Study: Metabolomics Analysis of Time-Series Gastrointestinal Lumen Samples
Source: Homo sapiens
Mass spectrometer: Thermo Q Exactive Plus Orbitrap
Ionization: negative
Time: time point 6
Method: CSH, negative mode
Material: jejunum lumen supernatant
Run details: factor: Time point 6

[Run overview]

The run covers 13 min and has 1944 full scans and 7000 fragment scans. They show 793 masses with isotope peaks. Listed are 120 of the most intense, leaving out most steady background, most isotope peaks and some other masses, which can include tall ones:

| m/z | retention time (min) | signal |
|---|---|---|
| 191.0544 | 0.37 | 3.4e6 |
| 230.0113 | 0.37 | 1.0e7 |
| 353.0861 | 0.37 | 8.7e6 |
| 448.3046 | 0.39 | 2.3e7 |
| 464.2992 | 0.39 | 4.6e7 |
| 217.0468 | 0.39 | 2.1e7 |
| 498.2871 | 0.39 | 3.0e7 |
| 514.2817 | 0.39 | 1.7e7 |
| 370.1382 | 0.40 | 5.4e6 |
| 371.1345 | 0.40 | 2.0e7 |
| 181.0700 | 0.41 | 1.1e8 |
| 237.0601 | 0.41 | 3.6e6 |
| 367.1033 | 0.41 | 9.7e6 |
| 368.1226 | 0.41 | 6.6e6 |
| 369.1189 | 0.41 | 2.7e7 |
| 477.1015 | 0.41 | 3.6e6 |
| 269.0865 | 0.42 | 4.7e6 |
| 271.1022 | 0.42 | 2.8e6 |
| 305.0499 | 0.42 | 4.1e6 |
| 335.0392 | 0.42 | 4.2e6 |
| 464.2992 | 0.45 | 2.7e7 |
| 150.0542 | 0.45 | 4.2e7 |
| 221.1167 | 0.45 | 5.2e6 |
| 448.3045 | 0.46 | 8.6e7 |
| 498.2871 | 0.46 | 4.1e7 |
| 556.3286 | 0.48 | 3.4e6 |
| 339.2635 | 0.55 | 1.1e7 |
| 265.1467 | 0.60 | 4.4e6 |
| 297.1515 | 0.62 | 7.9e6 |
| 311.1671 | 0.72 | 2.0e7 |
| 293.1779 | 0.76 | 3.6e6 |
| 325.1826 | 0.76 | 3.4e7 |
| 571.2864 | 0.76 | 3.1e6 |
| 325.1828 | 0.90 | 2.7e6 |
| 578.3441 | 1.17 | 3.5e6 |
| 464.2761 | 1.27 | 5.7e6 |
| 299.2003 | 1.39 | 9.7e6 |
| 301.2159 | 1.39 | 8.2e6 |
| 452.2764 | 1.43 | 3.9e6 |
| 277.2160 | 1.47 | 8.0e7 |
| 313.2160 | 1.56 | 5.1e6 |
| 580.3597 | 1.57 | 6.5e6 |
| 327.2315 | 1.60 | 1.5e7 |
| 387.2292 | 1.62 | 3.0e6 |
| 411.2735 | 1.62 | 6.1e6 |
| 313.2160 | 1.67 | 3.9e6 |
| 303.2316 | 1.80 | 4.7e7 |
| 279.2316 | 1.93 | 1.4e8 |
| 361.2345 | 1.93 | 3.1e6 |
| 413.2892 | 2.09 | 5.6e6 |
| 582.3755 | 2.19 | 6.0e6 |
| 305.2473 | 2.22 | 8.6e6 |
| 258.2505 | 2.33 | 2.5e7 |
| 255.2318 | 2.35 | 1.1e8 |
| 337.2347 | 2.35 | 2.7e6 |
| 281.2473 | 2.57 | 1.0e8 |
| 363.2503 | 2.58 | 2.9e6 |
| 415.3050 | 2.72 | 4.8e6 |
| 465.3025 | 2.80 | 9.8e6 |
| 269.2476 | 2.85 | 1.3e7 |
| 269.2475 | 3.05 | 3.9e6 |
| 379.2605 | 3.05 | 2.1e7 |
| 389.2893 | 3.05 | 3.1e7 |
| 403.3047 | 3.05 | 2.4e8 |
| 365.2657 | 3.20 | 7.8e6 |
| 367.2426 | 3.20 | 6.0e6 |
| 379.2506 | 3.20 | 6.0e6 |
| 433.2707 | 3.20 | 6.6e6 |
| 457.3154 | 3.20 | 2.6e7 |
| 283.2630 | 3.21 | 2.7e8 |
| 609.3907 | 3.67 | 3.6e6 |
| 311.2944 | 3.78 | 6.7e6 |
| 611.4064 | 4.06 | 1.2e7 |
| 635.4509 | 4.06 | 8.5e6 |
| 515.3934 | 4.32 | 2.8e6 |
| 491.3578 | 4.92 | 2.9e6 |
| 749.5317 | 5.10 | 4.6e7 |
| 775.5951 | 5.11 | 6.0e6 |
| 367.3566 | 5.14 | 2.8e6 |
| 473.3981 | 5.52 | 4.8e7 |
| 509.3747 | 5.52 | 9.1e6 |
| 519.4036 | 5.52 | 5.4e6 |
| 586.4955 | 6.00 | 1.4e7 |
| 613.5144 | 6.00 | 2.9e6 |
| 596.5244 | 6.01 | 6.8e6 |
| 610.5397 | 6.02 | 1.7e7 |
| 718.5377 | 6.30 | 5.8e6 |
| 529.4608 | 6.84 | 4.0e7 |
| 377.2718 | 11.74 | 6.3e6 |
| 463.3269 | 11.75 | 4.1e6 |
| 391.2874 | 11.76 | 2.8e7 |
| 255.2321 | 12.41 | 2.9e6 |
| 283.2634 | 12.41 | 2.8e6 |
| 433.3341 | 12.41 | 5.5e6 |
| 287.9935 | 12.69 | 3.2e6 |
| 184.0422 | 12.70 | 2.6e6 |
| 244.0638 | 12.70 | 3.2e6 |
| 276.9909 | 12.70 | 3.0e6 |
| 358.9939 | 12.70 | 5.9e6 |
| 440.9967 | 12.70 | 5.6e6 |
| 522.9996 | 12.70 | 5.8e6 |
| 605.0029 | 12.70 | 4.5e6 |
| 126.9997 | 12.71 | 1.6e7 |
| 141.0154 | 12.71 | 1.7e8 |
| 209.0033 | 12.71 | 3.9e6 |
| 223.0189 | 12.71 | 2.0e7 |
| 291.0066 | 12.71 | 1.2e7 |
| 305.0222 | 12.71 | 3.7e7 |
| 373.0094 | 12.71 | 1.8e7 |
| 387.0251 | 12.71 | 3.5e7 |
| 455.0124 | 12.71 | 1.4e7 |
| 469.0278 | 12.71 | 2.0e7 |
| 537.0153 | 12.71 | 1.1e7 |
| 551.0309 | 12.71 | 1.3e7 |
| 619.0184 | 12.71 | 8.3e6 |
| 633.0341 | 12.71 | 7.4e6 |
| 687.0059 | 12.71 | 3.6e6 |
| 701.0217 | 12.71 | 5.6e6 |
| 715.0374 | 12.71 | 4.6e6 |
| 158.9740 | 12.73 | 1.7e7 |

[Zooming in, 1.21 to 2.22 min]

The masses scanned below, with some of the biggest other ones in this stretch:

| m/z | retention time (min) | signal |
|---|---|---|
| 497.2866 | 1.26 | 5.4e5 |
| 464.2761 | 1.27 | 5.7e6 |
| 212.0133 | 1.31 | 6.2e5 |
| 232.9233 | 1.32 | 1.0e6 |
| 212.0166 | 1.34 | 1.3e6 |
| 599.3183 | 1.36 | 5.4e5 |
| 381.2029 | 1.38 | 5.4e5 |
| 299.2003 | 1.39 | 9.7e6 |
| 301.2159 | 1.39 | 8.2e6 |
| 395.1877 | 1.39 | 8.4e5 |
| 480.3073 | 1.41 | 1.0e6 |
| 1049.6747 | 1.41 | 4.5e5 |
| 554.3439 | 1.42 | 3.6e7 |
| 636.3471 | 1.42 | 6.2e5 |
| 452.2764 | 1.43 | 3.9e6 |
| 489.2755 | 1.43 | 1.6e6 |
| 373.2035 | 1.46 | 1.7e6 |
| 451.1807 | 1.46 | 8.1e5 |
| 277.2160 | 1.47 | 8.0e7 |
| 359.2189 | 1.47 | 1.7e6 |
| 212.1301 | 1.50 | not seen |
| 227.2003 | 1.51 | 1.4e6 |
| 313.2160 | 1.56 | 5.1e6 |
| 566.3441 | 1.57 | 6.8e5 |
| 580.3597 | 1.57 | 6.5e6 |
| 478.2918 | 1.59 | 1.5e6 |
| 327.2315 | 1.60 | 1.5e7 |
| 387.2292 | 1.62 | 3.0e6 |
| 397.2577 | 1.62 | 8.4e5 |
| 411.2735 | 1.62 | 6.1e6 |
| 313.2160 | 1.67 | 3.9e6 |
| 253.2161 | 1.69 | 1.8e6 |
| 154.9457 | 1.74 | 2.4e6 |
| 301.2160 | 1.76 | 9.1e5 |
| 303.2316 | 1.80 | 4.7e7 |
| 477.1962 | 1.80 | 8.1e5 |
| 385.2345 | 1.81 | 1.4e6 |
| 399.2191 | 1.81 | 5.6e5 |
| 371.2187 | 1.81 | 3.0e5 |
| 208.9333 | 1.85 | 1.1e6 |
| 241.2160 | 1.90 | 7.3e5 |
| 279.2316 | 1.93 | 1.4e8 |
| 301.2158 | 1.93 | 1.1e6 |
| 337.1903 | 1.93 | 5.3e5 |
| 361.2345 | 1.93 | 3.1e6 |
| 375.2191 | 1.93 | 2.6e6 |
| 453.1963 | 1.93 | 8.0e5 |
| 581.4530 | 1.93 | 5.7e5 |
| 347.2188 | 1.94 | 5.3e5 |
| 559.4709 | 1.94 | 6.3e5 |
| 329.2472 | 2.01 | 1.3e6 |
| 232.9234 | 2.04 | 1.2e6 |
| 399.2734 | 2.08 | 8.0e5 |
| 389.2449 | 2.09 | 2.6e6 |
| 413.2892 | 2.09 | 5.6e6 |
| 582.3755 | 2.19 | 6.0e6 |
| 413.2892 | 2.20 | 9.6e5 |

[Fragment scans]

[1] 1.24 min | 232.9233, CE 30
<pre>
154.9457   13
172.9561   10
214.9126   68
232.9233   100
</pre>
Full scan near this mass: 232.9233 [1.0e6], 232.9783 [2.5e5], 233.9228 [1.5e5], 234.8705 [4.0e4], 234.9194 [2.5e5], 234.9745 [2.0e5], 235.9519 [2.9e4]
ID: Reads as inorganic or metal-containing ion. Confidence 0.80.

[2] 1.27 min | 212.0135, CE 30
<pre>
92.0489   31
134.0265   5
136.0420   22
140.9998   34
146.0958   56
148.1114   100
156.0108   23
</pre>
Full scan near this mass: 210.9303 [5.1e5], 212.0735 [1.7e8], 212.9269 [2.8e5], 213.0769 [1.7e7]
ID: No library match. No confident formula. The spectrum may be mixed.

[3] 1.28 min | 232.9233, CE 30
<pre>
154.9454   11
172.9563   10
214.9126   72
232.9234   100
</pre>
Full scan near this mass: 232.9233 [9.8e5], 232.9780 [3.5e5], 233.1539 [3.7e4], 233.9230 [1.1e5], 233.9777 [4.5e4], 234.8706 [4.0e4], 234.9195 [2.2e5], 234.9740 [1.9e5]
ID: Reads as inorganic or metal-containing ion. Confidence 0.80.

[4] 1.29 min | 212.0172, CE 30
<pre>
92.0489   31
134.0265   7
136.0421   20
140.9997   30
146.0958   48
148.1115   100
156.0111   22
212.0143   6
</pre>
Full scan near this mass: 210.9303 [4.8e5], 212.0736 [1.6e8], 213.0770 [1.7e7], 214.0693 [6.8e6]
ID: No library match. No confident formula. The spectrum may be mixed.

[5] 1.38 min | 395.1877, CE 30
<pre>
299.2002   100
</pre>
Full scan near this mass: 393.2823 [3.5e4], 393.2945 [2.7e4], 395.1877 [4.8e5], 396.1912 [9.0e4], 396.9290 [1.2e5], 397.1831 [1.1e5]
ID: Composition C21H31O5S-; not identified further. Confidence 0.92.
Annotated peaks:
m/z 299.2002 C20H27O2- (loss of CH4O3S)

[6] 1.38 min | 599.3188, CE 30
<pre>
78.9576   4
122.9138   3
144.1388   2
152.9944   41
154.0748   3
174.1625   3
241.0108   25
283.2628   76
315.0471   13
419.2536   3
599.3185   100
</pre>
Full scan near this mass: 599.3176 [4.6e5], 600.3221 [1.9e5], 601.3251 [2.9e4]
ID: Lipid: LPI 18:0 (C27H53O12P, [M-H]-).
Annotated peaks:
m/z 78.9576 O3P-
m/z 152.9944 C3H6O5P-
m/z 241.0108 C6H10O8P-
m/z 283.2628 C18H35O2-
m/z 315.0471 C9H16O10P-
m/z 419.2536 C21H40O6P- (loss of C6H12O6)
m/z 599.3185 C27H52O12P- precursor

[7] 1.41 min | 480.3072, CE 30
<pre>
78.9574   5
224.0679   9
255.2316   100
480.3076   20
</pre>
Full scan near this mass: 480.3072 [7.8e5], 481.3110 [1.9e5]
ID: Composition C23H47NO7P-; not identified further. Confidence 1.00.
Annotated peaks:
m/z 224.0679 C7H15NO5P-
m/z 255.2316 C16H31O2-
m/z 480.3076 C23H47NO7P- precursor

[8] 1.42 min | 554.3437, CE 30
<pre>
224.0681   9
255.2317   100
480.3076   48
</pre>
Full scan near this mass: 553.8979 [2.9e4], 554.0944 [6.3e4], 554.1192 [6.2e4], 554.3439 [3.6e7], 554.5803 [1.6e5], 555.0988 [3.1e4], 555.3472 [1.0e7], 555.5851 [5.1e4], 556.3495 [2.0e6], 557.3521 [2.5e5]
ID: Composition C26H53NO9P-; not identified further. Confidence 1.00.
Annotated peaks:
m/z 224.0681 C7H15NO5P-
m/z 255.2317 C16H31O2-
m/z 480.3076 C23H47NO7P- (loss of C3H6O2)

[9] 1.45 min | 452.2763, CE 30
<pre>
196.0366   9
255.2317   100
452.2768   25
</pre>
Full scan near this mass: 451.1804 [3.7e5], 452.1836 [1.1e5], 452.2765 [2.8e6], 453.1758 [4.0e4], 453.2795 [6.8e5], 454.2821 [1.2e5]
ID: Lipid: LPE 16:0 (C21H44NO7P, [M-H]-).
Annotated peaks:
m/z 196.0366 C5H11NO5P-
m/z 255.2317 C16H31O2- (loss of C5H12NO5P)
m/z 452.2768 C21H43NO7P- precursor

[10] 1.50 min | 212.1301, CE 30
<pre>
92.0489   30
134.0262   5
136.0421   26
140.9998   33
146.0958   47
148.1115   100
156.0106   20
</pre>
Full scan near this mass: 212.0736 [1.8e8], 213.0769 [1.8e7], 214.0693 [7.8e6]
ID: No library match. No confident formula. The spectrum may be mixed.

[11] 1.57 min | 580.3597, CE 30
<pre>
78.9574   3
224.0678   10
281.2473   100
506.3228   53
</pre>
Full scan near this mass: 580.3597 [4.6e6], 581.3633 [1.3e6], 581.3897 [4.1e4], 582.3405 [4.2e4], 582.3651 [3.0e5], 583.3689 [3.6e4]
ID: Composition C28H55NO9P-; not identified further. Confidence 1.00.
Annotated peaks:
m/z 224.0678 C7H15NO5P-
m/z 281.2473 C18H33O2-
m/z 506.3228 C25H49NO7P- (loss of C3H6O2)

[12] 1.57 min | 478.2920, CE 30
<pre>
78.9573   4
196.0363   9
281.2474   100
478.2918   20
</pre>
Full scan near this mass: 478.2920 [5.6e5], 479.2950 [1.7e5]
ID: Fragments are those of a lysophosphatidylethanolamine. Mass fits LPE 18:1, C23H46NO7P, as [M-H]-. Double-bond position and branching are not determined.
Annotated peaks:
m/z 196.0363 C5H11NO5P-
m/z 281.2474 C18H33O2- (loss of C5H12NO5P)
m/z 478.2918 C23H45NO7P- precursor

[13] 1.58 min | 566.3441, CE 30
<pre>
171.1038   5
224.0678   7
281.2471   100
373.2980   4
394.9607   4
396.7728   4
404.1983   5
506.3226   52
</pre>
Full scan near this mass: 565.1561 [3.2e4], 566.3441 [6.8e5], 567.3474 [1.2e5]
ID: lysophosphatidylcholine; LPC 18:1; C26H52NO7P; [M+HCOO]-. The chain is known only by its carbons and double bonds.
Annotated peaks:
m/z 224.0678 C7H15NO5P-
m/z 281.2471 C18H33O2-
m/z 506.3226 C25H49NO7P- (loss of C2H4O2)

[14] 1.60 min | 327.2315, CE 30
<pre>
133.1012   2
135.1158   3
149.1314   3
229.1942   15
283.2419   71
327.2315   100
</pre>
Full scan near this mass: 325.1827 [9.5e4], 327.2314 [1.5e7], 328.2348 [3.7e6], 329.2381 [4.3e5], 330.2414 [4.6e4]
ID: Composition C22H31O2-; not identified further. Confidence 1.00.
Annotated peaks:
m/z 229.1942 C17H25- (loss of C5H6O2)
m/z 283.2419 C21H31- (loss of CO2)
m/z 327.2315 C22H31O2- precursor

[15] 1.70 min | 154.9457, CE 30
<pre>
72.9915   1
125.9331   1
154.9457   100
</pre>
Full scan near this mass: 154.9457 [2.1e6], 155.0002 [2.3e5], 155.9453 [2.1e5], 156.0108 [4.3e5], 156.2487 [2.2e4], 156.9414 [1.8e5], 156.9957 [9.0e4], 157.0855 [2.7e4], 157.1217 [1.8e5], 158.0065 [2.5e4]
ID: Reads as inorganic or metal-containing ion. A better scan would help confirm this. Confidence 0.78.

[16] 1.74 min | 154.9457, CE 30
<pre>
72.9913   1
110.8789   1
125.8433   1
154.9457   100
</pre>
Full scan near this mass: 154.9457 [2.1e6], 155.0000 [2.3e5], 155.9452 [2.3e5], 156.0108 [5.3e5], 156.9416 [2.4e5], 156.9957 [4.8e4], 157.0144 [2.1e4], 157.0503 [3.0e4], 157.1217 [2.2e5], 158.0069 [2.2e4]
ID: Reads as inorganic or metal-containing ion. A better scan would help confirm this. Confidence 0.78.

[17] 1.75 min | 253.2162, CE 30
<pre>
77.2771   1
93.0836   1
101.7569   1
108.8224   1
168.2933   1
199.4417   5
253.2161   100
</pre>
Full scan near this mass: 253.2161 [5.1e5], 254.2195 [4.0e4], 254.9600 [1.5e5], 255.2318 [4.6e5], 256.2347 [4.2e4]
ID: Composition C16H29O2-; not identified further. A better scan would help confirm this.

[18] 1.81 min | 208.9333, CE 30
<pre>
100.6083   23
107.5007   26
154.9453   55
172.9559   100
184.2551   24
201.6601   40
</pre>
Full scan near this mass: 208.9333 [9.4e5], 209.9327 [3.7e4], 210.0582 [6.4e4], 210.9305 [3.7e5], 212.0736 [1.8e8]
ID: Likely formula C7H5Cl3O ([M-H]-, ion C7H4Cl3O-). A better scan would help confirm this. Confidence 0.80.
Annotated peaks:
m/z 172.9559 C7H3Cl2O- (loss of HCl)

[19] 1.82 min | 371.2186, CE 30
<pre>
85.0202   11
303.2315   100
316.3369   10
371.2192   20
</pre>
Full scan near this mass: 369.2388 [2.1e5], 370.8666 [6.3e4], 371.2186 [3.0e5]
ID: Composition C21H32NaO4-; not identified further. This ion alone may not settle the call. Confidence 0.93.
Annotated peaks:
m/z 303.2315 C20H31O2- (loss of CHNaO2)
m/z 371.2192 C21H32NaO4- precursor

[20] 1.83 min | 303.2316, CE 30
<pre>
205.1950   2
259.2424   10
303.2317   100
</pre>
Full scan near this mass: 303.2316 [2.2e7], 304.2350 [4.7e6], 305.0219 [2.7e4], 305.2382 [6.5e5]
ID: Likely formula C20H32O2 ([M-H]-, ion C20H31O2-). Confidence 0.98.
Annotated peaks:
m/z 205.1950 C15H25- (loss of C5H6O2)
m/z 259.2424 C19H31- (loss of CO2)
m/z 303.2317 C20H31O2- precursor

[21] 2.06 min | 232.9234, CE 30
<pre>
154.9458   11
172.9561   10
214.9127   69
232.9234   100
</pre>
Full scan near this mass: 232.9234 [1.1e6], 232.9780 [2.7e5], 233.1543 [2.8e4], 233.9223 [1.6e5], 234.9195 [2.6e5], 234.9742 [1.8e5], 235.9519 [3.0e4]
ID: Reads as inorganic or metal-containing ion. Confidence 0.80.

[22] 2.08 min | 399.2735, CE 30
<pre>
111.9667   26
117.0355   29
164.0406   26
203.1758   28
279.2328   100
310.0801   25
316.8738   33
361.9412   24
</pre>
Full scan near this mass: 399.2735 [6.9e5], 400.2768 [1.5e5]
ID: A weak lead: MG 18:2, C21H38O4, [M+HCOO]-. Some main peaks are unassigned, so the spectrum may be mixed.

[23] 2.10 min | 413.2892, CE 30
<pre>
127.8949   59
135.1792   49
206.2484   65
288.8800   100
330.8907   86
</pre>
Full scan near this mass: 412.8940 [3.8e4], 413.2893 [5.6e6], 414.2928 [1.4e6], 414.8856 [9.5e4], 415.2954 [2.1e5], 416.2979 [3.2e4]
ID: Elutes with scan 22, and together they fit one molecule, C21H38O4, as [M+HCOO]- there and [M+CH3COO]- here. That would make the ion C23H41O6-.

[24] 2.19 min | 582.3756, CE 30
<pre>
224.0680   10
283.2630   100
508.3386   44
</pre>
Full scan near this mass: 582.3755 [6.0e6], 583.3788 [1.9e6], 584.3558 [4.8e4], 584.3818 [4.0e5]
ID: LPC 18:0, C26H54NO7P, [M+CH3COO]- (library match).
Annotated peaks:
m/z 224.0680 C7H15NO5P-
m/z 283.2630 C18H35O2-
m/z 508.3386 C25H51NO7P- (loss of C3H6O2)

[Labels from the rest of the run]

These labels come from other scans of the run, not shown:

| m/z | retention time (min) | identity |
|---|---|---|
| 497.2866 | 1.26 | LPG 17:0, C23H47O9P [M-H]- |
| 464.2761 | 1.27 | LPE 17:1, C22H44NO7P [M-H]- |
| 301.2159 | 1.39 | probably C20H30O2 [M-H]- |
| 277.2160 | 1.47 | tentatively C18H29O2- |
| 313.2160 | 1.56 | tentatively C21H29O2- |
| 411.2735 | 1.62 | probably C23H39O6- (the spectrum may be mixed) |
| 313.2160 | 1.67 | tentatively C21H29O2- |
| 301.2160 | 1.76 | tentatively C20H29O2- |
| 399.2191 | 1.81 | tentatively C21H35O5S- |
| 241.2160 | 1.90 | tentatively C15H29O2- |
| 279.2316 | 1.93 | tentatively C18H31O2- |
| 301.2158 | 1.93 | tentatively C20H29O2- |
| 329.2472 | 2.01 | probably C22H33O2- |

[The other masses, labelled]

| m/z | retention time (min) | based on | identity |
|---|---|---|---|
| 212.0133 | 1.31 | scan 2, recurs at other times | unlabelled (perhaps background, or a peak's tail) |
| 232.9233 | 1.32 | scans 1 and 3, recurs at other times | probably an inorganic or metal-containing ion (perhaps background, or a peak's tail) |
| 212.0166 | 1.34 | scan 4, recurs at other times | unlabelled (perhaps background, or a peak's tail) |
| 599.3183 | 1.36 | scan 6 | LPI 18:0, C27H53O12P [M-H]- |
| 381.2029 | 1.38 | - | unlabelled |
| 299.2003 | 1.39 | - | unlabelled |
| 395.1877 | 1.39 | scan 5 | C21H31O5S- |
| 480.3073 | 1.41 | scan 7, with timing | C23H47NO7P-, probably an in-source fragment of the molecule that gives 554.3439 (C26H53NO9P-) |
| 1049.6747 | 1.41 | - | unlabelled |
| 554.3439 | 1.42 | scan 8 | C26H53NO9P- |
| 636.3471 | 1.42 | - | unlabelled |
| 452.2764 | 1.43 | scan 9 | LPE 16:0, C21H44NO7P [M-H]- |
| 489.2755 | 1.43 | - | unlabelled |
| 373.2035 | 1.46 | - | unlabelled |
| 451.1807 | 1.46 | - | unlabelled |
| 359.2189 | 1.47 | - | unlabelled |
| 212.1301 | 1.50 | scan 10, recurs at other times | unlabelled (perhaps background, or a peak's tail) |
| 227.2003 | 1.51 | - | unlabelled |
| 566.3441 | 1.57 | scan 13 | LPC 18:1, C26H52NO7P [M+HCOO]- |
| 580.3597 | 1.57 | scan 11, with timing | probably [M+CH3COO]- of the molecule that gives 566.3441 (LPC 18:1) |
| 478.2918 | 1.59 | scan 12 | LPE 18:1, C23H46NO7P [M-H]- |
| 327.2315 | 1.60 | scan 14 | C22H31O2- |
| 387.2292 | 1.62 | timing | probably [M+Cl]- of the molecule that gives 411.2735 (C21H36O4) |
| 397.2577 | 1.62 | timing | probably [M+HCOO]- of the molecule that gives 411.2735 (C21H36O4) |
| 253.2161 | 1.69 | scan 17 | probably C16H29O2- |
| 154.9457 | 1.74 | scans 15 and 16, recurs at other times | probably an inorganic or metal-containing ion (perhaps background, or a peak's tail) |
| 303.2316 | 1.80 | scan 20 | probably C20H32O2 [M-H]- |
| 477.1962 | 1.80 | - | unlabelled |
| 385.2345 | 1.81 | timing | probably [M-H+CH3COONa]- of the molecule that gives 303.2316 (C20H32O2) |
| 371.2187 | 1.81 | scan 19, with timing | probably [M-H+HCOONa]- of the molecule that gives 303.2316 (C20H32O2) |
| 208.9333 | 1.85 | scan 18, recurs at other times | probably C7H5Cl3O [M-H]- (perhaps background, or a peak's tail) |
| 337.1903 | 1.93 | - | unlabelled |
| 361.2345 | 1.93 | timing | probably [M-H+CH3COONa]- of the molecule that gives 279.2316 (tentatively C18H32O2) |
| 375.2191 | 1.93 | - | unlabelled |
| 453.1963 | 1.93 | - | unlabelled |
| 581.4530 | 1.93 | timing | probably [2M+Na-2H]- of the molecule that gives 279.2316 (tentatively C18H32O2) |
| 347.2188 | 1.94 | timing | probably [M-H+HCOONa]- of the molecule that gives 279.2316 (tentatively C18H32O2) |
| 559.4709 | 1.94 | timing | probably [2M-H]- of the molecule that gives 279.2316 (tentatively C18H32O2) |
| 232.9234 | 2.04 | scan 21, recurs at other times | probably an inorganic or metal-containing ion (perhaps background, or a peak's tail) |
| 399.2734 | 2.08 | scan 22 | tentatively MG 18:2, C21H38O4 [M+HCOO]- (the spectrum may be mixed) |
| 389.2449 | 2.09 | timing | probably [M+Cl]- of the molecule that gives 399.2734 (tentatively MG 18:2) |
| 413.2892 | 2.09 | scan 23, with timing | probably [M+CH3COO]- of the molecule that gives 399.2734 (tentatively MG 18:2) |
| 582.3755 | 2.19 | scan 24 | putatively LPC 18:0, C26H54NO7P [M+CH3COO]- |
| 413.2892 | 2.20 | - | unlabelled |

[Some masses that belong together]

- At 1.57 min, 2 masses probably come from one molecule, LPC 18:1 (C26H52NO7P): 566.3441 [M+HCOO]- and 580.3597 [M+CH3COO]-.
- At 1.62 min, 3 masses probably come from one molecule, C21H36O4: 411.2735 [M+CH3COO]-, 397.2577 [M+HCOO]- and 387.2292 [M+Cl]-.
- At 1.80 min, 3 masses probably come from one molecule, C20H32O2: 303.2316 [M-H]-, 371.2187 [M-H+HCOONa]- and 385.2345 [M-H+CH3COONa]-.
- At 1.93 min, 5 masses probably come from one molecule, C18H32O2: 279.2316 [M-H]-, 347.2188 [M-H+HCOONa]-, 361.2345 [M-H+CH3COONa]-, 559.4709 [2M-H]- and 581.4530 [2M+Na-2H]-.
- At 2.08 min, 3 masses probably come from one molecule, tentatively MG 18:2 (C21H38O4): 399.2734 [M+HCOO]-, 413.2892 [M+CH3COO]- and 389.2449 [M+Cl]-.